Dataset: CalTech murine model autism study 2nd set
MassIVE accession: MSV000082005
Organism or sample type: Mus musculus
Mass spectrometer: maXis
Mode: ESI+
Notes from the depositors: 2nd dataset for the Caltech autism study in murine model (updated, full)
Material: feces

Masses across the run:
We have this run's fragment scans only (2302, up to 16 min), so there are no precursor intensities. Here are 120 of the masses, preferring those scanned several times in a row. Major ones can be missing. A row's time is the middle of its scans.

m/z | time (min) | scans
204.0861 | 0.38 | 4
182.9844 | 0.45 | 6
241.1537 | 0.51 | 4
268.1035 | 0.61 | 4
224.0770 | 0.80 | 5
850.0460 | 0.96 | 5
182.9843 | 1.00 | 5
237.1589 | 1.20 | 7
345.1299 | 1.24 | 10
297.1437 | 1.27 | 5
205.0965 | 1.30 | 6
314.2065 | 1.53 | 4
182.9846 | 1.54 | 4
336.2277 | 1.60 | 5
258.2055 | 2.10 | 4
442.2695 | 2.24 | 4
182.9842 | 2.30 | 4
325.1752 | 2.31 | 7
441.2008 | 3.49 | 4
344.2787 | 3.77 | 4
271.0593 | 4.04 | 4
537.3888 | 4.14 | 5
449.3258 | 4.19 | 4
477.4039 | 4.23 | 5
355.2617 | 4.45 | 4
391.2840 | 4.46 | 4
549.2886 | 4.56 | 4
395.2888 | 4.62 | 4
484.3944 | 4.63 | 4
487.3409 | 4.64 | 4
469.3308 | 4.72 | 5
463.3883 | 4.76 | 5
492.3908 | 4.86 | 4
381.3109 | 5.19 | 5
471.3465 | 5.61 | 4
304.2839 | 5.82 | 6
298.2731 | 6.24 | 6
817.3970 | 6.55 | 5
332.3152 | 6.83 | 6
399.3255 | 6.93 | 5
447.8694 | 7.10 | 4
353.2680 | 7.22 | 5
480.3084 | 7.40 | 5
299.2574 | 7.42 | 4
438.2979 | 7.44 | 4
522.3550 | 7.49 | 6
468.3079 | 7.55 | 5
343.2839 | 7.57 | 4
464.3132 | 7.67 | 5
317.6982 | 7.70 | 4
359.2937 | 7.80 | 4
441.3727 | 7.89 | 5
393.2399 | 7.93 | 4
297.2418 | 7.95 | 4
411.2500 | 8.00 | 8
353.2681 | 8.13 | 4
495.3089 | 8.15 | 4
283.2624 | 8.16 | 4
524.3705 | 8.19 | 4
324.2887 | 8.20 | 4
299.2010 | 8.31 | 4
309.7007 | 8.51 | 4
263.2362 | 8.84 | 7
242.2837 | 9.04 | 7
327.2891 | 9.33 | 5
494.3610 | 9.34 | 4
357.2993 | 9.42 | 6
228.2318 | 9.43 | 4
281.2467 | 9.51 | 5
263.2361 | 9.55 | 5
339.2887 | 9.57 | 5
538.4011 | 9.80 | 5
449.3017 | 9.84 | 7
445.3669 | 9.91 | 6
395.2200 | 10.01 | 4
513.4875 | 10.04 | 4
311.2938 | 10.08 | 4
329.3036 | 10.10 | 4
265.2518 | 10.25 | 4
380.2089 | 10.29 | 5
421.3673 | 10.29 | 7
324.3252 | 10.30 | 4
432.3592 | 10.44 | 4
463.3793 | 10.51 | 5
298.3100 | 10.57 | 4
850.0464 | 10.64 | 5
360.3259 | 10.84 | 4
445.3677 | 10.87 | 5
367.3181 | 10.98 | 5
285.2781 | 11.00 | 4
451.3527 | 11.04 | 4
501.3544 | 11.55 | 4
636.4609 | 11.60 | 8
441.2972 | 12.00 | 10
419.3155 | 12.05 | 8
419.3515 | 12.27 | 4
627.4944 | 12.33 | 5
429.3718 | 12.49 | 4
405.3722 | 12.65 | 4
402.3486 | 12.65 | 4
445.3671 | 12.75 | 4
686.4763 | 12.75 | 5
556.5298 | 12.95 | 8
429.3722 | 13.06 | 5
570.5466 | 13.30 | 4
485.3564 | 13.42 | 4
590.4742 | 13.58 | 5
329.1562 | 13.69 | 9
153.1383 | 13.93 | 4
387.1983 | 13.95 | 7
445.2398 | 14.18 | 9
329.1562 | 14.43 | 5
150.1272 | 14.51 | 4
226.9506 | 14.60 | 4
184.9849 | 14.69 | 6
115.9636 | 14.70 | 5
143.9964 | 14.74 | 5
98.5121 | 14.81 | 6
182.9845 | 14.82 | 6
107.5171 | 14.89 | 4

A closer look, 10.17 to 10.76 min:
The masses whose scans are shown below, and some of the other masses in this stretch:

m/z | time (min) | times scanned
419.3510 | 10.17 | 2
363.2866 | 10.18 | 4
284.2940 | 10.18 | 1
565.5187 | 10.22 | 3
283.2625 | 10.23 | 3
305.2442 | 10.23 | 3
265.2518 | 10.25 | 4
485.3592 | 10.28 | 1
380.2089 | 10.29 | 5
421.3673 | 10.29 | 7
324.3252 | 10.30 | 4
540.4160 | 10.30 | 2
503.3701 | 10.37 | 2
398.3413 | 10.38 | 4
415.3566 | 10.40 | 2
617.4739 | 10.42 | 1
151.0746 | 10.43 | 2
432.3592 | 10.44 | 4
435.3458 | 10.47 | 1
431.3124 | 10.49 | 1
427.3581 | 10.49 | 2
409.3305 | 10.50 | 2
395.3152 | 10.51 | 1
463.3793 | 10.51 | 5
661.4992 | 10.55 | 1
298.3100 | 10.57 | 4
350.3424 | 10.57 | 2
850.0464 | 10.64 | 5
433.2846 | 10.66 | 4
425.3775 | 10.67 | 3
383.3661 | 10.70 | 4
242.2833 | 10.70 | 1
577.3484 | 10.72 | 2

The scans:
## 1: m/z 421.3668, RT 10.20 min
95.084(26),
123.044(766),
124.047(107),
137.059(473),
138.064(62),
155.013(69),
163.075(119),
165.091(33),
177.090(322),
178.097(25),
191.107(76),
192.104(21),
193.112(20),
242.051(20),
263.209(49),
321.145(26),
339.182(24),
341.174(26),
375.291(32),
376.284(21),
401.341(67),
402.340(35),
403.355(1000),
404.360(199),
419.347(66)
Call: Fragment formulas: 403.355 C27H47O2+, 177.090 C11H13O2+, 137.059 C8H9O2+, 123.044 C7H7O2+. Likely formula C27H48O3 ([M+H]+, ion C27H49O3+). Class: Fatty Acyls.

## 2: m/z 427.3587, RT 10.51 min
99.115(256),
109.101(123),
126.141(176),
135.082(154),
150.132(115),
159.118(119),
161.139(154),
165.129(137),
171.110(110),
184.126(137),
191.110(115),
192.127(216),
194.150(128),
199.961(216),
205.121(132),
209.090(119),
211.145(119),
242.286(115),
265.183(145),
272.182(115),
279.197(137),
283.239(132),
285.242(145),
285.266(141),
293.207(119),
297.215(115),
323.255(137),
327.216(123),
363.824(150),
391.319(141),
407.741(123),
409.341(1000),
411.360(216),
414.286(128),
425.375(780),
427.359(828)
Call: Fragments: 283.239 C21H31+, 205.121 C13H17O2+, 109.101 C8H13+, 99.115 C7H15+. The ion is C29H47O2+. Some main peaks are unassigned, so the spectrum may be mixed.

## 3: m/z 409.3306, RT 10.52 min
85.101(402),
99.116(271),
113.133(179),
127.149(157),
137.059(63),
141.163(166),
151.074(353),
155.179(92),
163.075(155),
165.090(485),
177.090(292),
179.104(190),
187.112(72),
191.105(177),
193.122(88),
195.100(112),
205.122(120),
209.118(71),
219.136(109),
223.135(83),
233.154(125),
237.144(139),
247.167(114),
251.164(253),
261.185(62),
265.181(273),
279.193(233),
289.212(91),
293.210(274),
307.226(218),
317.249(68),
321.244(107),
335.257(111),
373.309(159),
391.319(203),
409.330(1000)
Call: Best ion formula, uncertain: C25H45O4+. A better scan would help confirm this.

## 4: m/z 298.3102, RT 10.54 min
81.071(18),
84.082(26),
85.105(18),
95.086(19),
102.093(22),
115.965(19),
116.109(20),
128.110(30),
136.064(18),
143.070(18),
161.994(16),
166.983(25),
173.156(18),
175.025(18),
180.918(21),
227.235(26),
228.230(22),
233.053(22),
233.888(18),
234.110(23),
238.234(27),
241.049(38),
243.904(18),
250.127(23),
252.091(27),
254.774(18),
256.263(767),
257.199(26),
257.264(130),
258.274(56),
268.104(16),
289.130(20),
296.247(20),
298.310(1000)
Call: Likely formula C19H39NO ([M+H]+, ion C19H40NO+). A better scan would help confirm this.
Candidates for C19H39NO [M+H]+, with the chance of each: Hexadecanoic acid propylamide, CCCCCCCCCCCCCCCC(=O)NCCC: 0.16; other: 0.84

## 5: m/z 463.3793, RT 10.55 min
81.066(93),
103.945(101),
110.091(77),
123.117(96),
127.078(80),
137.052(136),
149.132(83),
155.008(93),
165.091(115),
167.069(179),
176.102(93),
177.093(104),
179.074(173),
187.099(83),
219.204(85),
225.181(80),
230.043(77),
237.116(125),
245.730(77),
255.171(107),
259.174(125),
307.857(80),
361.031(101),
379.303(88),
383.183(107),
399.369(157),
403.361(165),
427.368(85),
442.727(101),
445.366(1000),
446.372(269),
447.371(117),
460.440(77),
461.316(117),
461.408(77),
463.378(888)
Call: Fragment formulas: 445.366 C29H49O3+, 167.069 C9H11O3+, 165.091 C10H13O2+, 149.132 C11H17+, 123.117 C9H15+. Best ion formula, uncertain: C29H51O4+.

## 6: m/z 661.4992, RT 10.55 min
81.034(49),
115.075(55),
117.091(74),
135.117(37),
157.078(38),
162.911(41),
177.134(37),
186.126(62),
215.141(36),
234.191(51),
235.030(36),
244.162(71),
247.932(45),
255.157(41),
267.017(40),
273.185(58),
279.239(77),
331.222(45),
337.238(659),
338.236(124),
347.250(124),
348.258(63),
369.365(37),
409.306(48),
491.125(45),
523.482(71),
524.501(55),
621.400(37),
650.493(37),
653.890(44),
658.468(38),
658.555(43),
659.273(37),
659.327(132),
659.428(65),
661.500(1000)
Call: Fragments with one fitting formula: 135.117 C10H15+, 81.034 C5H5O+.

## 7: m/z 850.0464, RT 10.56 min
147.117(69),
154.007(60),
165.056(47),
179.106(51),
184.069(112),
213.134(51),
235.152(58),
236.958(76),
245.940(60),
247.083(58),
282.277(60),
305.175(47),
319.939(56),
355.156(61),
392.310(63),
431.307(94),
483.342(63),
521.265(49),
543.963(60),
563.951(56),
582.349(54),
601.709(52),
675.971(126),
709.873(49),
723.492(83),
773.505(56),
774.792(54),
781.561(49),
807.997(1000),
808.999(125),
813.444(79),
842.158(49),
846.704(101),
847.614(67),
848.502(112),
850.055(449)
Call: Losses from the precursor: C3H6 to 807.997. Fragments with one fitting formula: 147.117 C11H15+.

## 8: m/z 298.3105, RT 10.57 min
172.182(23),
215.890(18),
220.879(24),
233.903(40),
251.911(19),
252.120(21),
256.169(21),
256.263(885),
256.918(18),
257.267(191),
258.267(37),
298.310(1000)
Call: Likely formula C19H39NO ([M+H]+, ion C19H40NO+). Class: Fatty Acyls. A better scan would help confirm this.

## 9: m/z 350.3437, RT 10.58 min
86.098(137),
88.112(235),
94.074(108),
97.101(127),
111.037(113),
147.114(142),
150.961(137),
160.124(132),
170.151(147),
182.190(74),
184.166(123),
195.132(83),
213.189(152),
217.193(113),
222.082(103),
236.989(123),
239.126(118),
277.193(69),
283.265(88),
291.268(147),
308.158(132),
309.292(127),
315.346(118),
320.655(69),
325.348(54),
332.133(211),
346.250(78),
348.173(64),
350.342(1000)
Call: Losses from the precursor: C3H9N to 291.268. Fragments with one fitting formula: 97.101 C7H13+, 88.112 C5H14N+.

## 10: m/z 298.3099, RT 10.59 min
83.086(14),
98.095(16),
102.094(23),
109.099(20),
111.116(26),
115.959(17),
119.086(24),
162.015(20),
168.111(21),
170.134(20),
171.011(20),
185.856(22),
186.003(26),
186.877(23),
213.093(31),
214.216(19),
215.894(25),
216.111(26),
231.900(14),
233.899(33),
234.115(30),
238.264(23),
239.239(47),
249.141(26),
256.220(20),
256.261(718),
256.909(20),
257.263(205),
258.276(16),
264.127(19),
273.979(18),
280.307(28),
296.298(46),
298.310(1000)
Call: Likely formula C19H39NO ([M+H]+, ion C19H40NO+). A better scan would help confirm this.
Candidates for C19H39NO [M+H]+, with the chance of each: Hexadecanoic acid propylamide, CCCCCCCCCCCCCCCC(=O)NCCC: 0.17; other: 0.83

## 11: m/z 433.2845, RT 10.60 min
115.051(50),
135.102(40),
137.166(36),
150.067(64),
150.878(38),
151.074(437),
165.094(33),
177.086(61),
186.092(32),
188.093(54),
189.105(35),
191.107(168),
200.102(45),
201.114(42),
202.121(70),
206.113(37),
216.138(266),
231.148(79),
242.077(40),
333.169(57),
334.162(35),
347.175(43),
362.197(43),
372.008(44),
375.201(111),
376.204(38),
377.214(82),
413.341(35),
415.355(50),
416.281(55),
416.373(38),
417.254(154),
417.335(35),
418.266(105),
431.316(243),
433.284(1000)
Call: Best ion formula, uncertain: C28H37N2O2+. A better scan would help confirm this.
Candidates for C28H36N2O2 [M+H]+, with the chance of each: CCOc1ccc2c(c1)C(C)=CC(C)(C)N2c1cc(OCC)cc2c1NC(C)(C)C=C2C: 0.30; other: 0.70

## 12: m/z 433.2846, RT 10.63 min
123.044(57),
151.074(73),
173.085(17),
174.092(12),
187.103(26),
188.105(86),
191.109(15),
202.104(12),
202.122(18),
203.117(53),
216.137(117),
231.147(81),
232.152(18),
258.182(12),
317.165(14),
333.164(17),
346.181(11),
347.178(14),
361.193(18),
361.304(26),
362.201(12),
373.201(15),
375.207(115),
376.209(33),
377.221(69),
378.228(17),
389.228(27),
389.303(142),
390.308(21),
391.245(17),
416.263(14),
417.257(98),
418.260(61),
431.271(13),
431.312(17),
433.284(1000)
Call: Fragments: 375.207 C24H27N2O2+, 216.137 C14H18NO+, 188.105 C12H14NO+. Likely formula C28H36N2O2 ([M+H]+, ion C28H37N2O2+).
Candidates for C28H36N2O2 [M+H]+, with the chance of each: CCOc1ccc2c(c1)C(C)=CC(C)(C)N2c1cc(OCC)cc2c1NC(C)(C)C=C2C: 0.44; other: 0.56

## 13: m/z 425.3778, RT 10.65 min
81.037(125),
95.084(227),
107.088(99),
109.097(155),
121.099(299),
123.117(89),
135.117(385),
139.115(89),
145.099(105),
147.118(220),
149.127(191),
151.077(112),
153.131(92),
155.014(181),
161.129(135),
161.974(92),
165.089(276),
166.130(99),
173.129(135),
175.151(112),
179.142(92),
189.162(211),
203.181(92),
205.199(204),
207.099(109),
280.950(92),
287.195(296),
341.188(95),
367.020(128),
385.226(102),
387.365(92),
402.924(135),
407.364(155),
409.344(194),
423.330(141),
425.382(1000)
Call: Losses from the precursor: H2O to 407.364. Fragments with one fitting formula: 149.127 C6H17N2O2+, 135.117 C10H15+, 123.117 C9H15+.

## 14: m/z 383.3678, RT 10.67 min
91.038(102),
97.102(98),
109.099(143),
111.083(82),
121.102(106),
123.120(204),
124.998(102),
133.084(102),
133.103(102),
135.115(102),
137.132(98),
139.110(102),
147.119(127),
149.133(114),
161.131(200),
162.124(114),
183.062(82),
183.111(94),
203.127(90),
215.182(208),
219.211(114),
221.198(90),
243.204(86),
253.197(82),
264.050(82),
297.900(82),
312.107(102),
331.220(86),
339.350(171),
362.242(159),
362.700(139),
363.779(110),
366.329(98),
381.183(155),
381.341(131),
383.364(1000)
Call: Best ion formula, uncertain: C28H47+. A better scan would help confirm this.

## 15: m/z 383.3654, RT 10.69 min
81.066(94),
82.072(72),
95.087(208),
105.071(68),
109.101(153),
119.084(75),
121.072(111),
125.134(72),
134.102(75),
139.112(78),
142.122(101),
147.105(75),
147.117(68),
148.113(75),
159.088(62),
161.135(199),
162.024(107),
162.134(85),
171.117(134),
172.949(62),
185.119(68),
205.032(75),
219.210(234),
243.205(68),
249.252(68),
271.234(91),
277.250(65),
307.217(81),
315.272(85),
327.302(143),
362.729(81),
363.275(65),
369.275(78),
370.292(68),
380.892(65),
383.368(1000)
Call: Best ion formula, uncertain: C28H47+. A better scan would help confirm this.

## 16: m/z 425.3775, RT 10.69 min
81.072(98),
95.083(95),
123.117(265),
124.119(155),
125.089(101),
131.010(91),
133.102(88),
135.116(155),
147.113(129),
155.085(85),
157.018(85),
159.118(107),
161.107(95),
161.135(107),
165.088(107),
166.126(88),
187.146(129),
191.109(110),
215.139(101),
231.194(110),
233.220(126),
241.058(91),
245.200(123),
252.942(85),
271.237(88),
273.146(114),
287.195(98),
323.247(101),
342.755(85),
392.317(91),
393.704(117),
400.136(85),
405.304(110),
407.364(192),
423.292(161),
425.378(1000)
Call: Fragment formulas: 407.364 C30H47+, 123.117 C9H15+. Best ion formula, uncertain: C30H49O+.

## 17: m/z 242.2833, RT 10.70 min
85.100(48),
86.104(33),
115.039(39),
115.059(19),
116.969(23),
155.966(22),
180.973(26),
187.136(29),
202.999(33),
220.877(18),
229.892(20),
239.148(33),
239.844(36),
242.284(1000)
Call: The ion is C16H36N+. A better scan would help confirm this.

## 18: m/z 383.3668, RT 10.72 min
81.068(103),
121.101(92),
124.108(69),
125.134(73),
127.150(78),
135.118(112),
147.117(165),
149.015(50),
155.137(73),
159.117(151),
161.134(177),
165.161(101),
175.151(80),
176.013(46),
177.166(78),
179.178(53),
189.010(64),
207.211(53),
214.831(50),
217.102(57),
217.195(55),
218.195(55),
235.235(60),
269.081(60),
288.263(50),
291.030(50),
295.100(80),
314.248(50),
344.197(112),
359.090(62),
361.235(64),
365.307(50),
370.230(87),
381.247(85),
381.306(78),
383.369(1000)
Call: Best ion formula, uncertain: C28H47+. A better scan would help confirm this.

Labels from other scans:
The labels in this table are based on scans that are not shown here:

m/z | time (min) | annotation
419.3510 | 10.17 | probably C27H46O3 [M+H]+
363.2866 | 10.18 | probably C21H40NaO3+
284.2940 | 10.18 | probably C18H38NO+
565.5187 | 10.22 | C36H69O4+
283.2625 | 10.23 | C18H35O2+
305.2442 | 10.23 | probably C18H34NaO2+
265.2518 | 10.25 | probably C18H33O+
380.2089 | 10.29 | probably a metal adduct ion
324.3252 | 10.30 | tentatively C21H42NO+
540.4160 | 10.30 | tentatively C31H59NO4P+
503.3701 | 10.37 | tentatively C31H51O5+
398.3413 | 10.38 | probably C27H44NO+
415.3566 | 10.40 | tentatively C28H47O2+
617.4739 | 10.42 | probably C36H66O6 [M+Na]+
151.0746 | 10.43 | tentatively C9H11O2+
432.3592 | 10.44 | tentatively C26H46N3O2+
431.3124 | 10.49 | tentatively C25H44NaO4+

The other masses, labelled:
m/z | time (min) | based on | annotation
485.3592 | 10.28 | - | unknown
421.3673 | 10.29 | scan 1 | probably C27H48O3 [M+H]+
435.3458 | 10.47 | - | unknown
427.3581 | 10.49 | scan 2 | probably C29H47O2+ (the spectrum may be mixed)
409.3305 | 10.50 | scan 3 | tentatively C25H45O4+
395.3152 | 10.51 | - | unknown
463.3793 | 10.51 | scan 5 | tentatively C29H51O4+
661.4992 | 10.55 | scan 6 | unknown
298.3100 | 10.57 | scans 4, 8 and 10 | probably C19H39NO [M+H]+
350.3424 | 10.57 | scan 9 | unknown
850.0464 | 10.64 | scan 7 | unknown
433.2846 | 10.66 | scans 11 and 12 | probably C28H36N2O2 [M+H]+
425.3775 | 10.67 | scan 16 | tentatively C30H49O+
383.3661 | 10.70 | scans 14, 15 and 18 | tentatively C28H47+
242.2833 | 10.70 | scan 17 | probably C16H36N+
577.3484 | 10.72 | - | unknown